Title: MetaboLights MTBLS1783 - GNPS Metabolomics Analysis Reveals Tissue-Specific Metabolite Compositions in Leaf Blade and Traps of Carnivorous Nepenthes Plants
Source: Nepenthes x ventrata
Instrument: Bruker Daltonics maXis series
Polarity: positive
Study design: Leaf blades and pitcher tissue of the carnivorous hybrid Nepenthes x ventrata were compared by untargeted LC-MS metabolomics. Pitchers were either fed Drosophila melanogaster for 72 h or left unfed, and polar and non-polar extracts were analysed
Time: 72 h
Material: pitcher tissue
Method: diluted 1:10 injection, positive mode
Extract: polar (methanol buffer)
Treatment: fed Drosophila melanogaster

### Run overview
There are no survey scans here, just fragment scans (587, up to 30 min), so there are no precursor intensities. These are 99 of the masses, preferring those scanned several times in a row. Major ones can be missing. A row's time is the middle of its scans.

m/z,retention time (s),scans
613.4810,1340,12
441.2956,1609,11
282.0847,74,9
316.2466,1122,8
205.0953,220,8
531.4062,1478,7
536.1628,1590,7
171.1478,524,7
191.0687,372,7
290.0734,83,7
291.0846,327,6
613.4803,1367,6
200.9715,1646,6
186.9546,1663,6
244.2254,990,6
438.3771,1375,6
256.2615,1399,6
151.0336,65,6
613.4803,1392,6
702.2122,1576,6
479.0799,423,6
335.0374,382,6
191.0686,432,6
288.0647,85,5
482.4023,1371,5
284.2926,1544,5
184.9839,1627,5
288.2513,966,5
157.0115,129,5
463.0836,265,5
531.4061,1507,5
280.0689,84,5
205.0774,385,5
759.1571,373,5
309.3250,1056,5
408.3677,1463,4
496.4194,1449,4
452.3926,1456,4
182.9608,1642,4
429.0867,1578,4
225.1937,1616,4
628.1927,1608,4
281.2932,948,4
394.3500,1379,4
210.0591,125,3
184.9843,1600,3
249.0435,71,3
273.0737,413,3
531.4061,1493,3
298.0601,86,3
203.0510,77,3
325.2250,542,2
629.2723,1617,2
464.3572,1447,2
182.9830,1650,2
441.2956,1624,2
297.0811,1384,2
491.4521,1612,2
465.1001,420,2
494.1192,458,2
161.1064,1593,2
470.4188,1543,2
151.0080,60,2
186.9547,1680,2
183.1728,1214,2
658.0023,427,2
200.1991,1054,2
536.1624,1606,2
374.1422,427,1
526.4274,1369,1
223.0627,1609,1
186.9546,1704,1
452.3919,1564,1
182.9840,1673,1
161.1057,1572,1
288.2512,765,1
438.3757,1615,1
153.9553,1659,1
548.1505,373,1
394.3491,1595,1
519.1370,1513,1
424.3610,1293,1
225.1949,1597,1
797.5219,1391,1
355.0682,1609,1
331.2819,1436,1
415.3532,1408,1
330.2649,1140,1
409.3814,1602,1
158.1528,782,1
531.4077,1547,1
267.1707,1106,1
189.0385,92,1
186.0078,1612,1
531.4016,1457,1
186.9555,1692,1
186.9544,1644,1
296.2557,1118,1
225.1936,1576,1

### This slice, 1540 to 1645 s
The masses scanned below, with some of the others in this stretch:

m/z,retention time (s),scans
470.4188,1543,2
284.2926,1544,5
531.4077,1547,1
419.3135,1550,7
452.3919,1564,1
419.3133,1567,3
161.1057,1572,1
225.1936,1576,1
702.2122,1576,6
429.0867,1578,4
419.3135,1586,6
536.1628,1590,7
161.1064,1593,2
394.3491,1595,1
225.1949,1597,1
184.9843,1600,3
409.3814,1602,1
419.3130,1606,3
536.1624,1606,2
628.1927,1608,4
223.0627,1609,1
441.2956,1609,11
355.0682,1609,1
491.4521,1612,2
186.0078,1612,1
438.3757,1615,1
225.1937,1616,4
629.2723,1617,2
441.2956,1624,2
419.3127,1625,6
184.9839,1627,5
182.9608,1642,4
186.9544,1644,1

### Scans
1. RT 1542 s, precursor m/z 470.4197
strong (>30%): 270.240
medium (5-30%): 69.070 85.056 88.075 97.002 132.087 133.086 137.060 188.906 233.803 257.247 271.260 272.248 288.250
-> The ion is C28H56NO4+. Much of the strong signal is not assigned to this ion.

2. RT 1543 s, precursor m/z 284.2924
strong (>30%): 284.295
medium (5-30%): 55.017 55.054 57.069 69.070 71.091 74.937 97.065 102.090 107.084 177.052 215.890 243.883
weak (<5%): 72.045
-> Best ion formula, uncertain: C18H38NO+.

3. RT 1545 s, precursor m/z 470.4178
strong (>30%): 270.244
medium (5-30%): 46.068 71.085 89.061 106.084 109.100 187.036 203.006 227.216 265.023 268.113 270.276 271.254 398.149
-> The ion is C28H56NO4+.
Peaks: m/z 270.244 C16H32NO2+; m/z 109.100 C8H13+; m/z 71.085 C5H11+

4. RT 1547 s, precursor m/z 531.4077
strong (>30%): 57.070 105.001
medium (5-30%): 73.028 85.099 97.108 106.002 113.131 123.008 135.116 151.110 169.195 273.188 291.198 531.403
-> C30H59O5S+; most likely C30H58O5S as [M+H]+. No structure assigned. Class: Carboxylic acids and derivatives.
Peaks: m/z 531.403 C30H59O5S+ (precursor); m/z 291.198 C15H31O3S+; m/z 273.188 C15H29O2S+; m/z 169.195 C12H25+; m/z 135.116 C10H15+; m/z 113.131 C8H17+; m/z 105.001 C3H5O2S+; m/z 73.028 C3H5O2+; m/z 57.070 C4H9+

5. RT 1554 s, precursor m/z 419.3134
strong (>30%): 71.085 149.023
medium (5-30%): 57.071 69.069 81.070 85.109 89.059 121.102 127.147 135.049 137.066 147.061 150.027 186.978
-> The ion is C26H43O4+.
Candidates for C26H42O4 [M+H]+, with the chance of each: Maxacalcitol, C=C1C(=CC=C2CCCC3(C)C2CCC3C(C)OCCC(C)(C)O)CC(O)CC1O 7%; Octyl decyl phthalate, CCCCCCCCCCOC(=O)c1ccccc1C(=O)OCCCCCCCC 4%; Diisononyl phthalate, CC(C)CCCCCCOC(=O)c1ccccc1C(=O)OCCCCCCC(C)C 3%; something else 86%
Peaks: m/z 149.023 C8H5O3+; m/z 121.102 C9H13+; m/z 81.070 C6H9+; m/z 71.085 C5H11+; m/z 69.069 C5H9+; m/z 57.071 C4H9+

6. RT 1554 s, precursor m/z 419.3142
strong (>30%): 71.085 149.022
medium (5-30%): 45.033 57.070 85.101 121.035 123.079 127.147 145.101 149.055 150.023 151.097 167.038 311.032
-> Level 3: related to the [M+H]+ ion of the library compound, CC(CC(=O)OCC=CCO)C1CCC2C3CCC4CC(O)CCC4(C)C3CCC12C, with -CH2 (-14.0157 Da). Ion C26H43O4+, neutral C26H42O4. Reads as one CH2 fewer (demethylated form or lower homolog). The link is tentative.
Peaks: m/z 149.022 C8H5O3+; m/z 127.147 C9H19+; m/z 85.101 C6H13+; m/z 71.085 C5H11+; m/z 57.070 C4H9+

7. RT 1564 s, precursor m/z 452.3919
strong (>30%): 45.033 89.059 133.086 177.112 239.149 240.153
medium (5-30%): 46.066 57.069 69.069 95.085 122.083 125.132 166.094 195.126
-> Best ion formula, uncertain: C24H54NO6+.
Candidates for C24H50O6 [M+NH4]+, with the chance of each: CCCCCCCCCCCCCCOCCOCCOCCOCCOCCO 43%; CCCCCCCOCCOCCOCCOCCOCCOCCCCCCC 7%; something else 50%
Peaks: m/z 239.149 C10H23O6+; m/z 125.132 C9H17+; m/z 95.085 C7H11+; m/z 69.069 C5H9+; m/z 57.069 C4H9+; m/z 45.033 C2H5O+

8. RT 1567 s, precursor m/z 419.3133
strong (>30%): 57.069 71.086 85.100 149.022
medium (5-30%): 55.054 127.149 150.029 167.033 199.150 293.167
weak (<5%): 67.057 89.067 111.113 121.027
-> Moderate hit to Diisononyl phthalate, CC(C)CCCCCCOC(=O)c1ccccc1C(=O)OCCCCCCC(C)C; C26H42O4 as [M+H]+. The formula is firmer than the structure. Could also be Maxacalcitol (C=C1C(=CC=C2CCCC3(C)C2CCC3C(C)OCCC(C)(C)O)CC(O)CC1O). Belongs to Benzene and substituted derivatives.
Peaks: m/z 149.022 C8H5O3+; m/z 121.027 C7H5O2+; m/z 85.100 C6H13+; m/z 71.086 C5H11+; m/z 57.069 C4H9+

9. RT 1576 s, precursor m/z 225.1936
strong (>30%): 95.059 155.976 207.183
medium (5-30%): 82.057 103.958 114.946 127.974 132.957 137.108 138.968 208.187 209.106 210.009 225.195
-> Best ion formula, uncertain: C13H25N2O+. This scan alone may not settle the call. Much of the strong signal is not assigned to this ion.

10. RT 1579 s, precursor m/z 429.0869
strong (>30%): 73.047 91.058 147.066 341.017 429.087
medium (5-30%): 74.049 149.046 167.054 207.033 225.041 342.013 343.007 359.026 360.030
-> Reads as siloxane background ion. This scan alone may not settle the call.

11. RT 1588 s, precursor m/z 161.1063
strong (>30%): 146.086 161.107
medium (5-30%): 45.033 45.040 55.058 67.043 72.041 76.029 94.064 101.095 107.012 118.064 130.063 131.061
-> Best ion formula, uncertain: C10H13N2+. Much of the strong signal is not assigned to this ion.

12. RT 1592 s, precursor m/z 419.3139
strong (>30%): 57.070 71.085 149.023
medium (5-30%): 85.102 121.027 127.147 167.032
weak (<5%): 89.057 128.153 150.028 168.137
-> Formula only (level 4): C26H42O4, [M+H]+.
Peaks: m/z 149.023 C8H5O3+; m/z 127.147 C9H19+; m/z 121.027 C7H5O2+; m/z 85.102 C6H13+; m/z 71.085 C5H11+; m/z 57.070 C4H9+

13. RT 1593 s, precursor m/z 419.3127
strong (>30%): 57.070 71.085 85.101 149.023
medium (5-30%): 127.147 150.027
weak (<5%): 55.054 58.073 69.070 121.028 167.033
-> C26H43O4+ fits the precursor's mass; [M+H]+ of C26H42O4. Structure not assigned.
Peaks: m/z 167.033 C8H7O4+; m/z 149.023 C8H5O3+; m/z 127.147 C9H19+; m/z 85.101 C6H13+; m/z 71.085 C5H11+; m/z 57.070 C4H9+

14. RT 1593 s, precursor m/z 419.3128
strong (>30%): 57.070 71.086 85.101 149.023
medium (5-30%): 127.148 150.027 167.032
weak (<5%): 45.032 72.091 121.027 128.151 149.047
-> [M+H]+, C26H42O4, CC(CCOC(=O)c1ccccc1C(=O)OCCC(C)CC(C)(C)C)CC(C)(C)C, Bis(3,5,5-trimethylhexyl) phthalate [level 2] Isomers are not excluded.
Peaks: m/z 149.023 C8H5O3+; m/z 127.148 C9H19+; m/z 85.101 C6H13+; m/z 71.086 C5H11+; m/z 57.070 C4H9+

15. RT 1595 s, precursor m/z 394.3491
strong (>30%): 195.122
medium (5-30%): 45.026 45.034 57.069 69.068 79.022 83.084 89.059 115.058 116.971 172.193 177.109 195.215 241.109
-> Best ion formula, uncertain: C21H48NO5+. The call may need more than this one scan.
Peaks: m/z 195.122 C8H19O5+; m/z 57.069 C4H9+; m/z 45.034 C2H5O+

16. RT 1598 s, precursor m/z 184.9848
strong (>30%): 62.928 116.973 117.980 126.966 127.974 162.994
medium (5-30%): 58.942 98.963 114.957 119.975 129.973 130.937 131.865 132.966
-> Reads as inorganic or metal-containing ion.

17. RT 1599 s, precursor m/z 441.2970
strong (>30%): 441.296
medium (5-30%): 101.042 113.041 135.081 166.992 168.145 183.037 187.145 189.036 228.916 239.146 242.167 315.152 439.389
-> Best ion formula, uncertain: C28H41O4+. This scan alone may not settle the call.

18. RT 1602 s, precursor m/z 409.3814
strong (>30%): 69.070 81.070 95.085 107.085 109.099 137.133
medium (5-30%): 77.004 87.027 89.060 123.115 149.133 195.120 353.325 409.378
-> Best ion formula, uncertain: C30H49+. Much of the strong signal is not assigned to this ion.

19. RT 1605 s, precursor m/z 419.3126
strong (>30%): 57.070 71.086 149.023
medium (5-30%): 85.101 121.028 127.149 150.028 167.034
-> Putatively Diisononyl phthalate (C26H42O4, [M+H]+): CC(C)CCCCCCOC(=O)c1ccccc1C(=O)OCCCCCCC(C)C Isomers are not excluded. (Benzene and substituted derivatives).
Peaks: m/z 149.023 C8H5O3+; m/z 121.028 C7H5O2+; m/z 85.101 C6H13+; m/z 71.086 C5H11+; m/z 57.070 C4H9+

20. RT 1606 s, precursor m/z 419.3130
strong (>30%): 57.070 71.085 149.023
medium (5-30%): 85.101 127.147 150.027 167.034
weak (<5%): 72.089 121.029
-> Neutral formula C26H42O4 ([M+H]+); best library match Diisononyl phthalate, SMILES CC(C)CCCCCCOC(=O)c1ccccc1C(=O)OCCCCCCC(C)C. The spectrum does not separate it from Maxacalcitol (C=C1C(=CC=C2CCCC3(C)C2CCC3C(C)OCCC(C)(C)O)CC(O)CC1O).
Peaks: m/z 149.023 C8H5O3+; m/z 121.029 C7H5O2+; m/z 85.101 C6H13+; m/z 71.085 C5H11+; m/z 57.070 C4H9+

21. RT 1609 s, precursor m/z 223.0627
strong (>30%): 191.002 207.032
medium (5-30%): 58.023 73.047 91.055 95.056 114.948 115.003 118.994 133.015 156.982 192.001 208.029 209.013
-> No confident match or formula.

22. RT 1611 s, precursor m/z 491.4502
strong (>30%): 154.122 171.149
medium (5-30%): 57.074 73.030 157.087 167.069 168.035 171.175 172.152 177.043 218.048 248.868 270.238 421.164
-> Low-mass fragments fit 171.175 C11H23O+.

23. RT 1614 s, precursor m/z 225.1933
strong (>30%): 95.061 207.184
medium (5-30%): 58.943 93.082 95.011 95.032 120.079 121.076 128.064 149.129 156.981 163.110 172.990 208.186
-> C13H25N2O+; most likely C13H24N2O as [M+H]+. No structure assigned. This scan alone may not settle the call.
Peaks: m/z 207.184 C13H23N2+ loss of H2O; m/z 121.076 C7H9N2+; m/z 95.061 C5H7N2+

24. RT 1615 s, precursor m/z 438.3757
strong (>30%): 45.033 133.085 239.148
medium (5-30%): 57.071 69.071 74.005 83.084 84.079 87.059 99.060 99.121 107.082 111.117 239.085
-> Best ion formula, uncertain: C23H52NO6+. This scan alone may not settle the call.
Candidates for C23H48O6 [M+NH4]+, with the chance of each: 2-[2-[2-[2-(2-tridecoxyethoxy)ethoxy]ethoxy]ethoxy]ethanol, CCCCCCCCCCCCCOCCOCCOCCOCCOCCO 24%; CCCCCCCCCC(CCC)OCCOCCOCCOCCOCCO 3%; something else 73%
Peaks: m/z 239.148 C10H23O6+; m/z 111.117 C8H15+; m/z 57.071 C4H9+; m/z 45.033 C2H5O+

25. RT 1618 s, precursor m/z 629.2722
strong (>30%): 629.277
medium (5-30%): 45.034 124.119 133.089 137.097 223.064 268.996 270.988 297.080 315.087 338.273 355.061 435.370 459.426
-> Best ion formula, uncertain: C36H38N4NaO5+. This ion alone may not settle the call.
Peaks: m/z 629.277 C36H38N4NaO5+ (precursor); m/z 297.080 C20H11NO2+•; m/z 223.064 C14H9NO2+•; m/z 45.034 C2H5O+

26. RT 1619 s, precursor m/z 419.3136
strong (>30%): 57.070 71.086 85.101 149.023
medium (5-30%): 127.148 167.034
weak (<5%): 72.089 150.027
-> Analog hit: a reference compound | CC(CC(=O)OCC=CCO)C1CCC2C3CCC4CC(O)CCC4(C)C3CCC12C | [M+H]+ | delta -14.0157 | -CH2. That gives C26H42O4 ([M+H]+). Likely change: one CH2 fewer (demethylated form or lower homolog). The link is tentative.
Peaks: m/z 167.034 C8H7O4+; m/z 149.023 C8H5O3+; m/z 127.148 C9H19+; m/z 85.101 C6H13+; m/z 71.086 C5H11+; m/z 57.070 C4H9+

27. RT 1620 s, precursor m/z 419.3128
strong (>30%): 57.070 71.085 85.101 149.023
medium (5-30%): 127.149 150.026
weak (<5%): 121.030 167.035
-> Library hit: Diisononyl phthalate; C26H42O4; [M+H]+; CC(C)CCCCCCOC(=O)c1ccccc1C(=O)OCCCCCCC(C)C. Could also be Maxacalcitol (C=C1C(=CC=C2CCCC3(C)C2CCC3C(C)OCCC(C)(C)O)CC(O)CC1O).
Peaks: m/z 149.023 C8H5O3+; m/z 85.101 C6H13+; m/z 71.085 C5H11+; m/z 57.070 C4H9+

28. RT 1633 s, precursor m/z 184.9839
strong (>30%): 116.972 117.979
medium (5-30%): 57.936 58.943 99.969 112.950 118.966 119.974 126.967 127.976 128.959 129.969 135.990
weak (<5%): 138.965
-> Reads as inorganic or metal-containing ion.

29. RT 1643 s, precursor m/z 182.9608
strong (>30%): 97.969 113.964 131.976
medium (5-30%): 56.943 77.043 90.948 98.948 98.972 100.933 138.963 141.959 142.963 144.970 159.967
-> Reads as inorganic or metal-containing ion. This scan alone may not settle the call.

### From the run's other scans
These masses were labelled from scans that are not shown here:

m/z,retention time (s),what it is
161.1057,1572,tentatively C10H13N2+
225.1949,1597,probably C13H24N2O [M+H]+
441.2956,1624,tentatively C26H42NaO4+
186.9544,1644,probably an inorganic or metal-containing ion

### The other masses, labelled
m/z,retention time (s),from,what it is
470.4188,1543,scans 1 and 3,probably C28H56NO4+ (the spectrum may be mixed)
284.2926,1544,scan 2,tentatively C18H38NO+
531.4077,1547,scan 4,probably C30H58O5S [M+H]+
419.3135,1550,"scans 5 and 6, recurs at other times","probably C26H42O4 [M+H]+ (perhaps background, or a peak's tail)"
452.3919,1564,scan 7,tentatively C24H54NO6+
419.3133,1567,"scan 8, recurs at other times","tentatively Diisononyl phthalate or an isomer, C26H42O4 [M+H]+, usually a lab contaminant (perhaps background, or a peak's tail)"
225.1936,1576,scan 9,tentatively C13H25N2O+ (the spectrum may be mixed)
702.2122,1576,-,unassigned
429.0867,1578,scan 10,probably a siloxane background ion
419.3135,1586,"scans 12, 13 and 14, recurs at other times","putatively Bis(3,5,5-trimethylhexyl) phthalate or an isomer, C26H42O4 [M+H]+, usually a lab contaminant (perhaps background, or a peak's tail)"
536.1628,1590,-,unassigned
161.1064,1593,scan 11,tentatively C10H13N2+ (the spectrum may be mixed)
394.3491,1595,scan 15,tentatively C21H48NO5+
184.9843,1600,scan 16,probably an inorganic or metal-containing ion
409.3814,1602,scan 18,tentatively C30H49+ (the spectrum may be mixed)
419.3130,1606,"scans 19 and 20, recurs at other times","putatively Diisononyl phthalate or an isomer, C26H42O4 [M+H]+, usually a lab contaminant (perhaps background, or a peak's tail)"
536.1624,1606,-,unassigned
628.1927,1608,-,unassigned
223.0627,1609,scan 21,unassigned
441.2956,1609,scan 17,tentatively C28H41O4+
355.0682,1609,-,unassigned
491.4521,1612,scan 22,unassigned
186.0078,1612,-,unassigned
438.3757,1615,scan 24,tentatively C23H52NO6+
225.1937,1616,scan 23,probably C13H24N2O [M+H]+
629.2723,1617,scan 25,tentatively C36H38N4NaO5+
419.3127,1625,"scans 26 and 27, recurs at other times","putatively Diisononyl phthalate or an isomer, C26H42O4 [M+H]+, usually a lab contaminant (perhaps background, or a peak's tail)"
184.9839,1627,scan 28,probably an inorganic or metal-containing ion
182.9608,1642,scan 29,probably an inorganic or metal-containing ion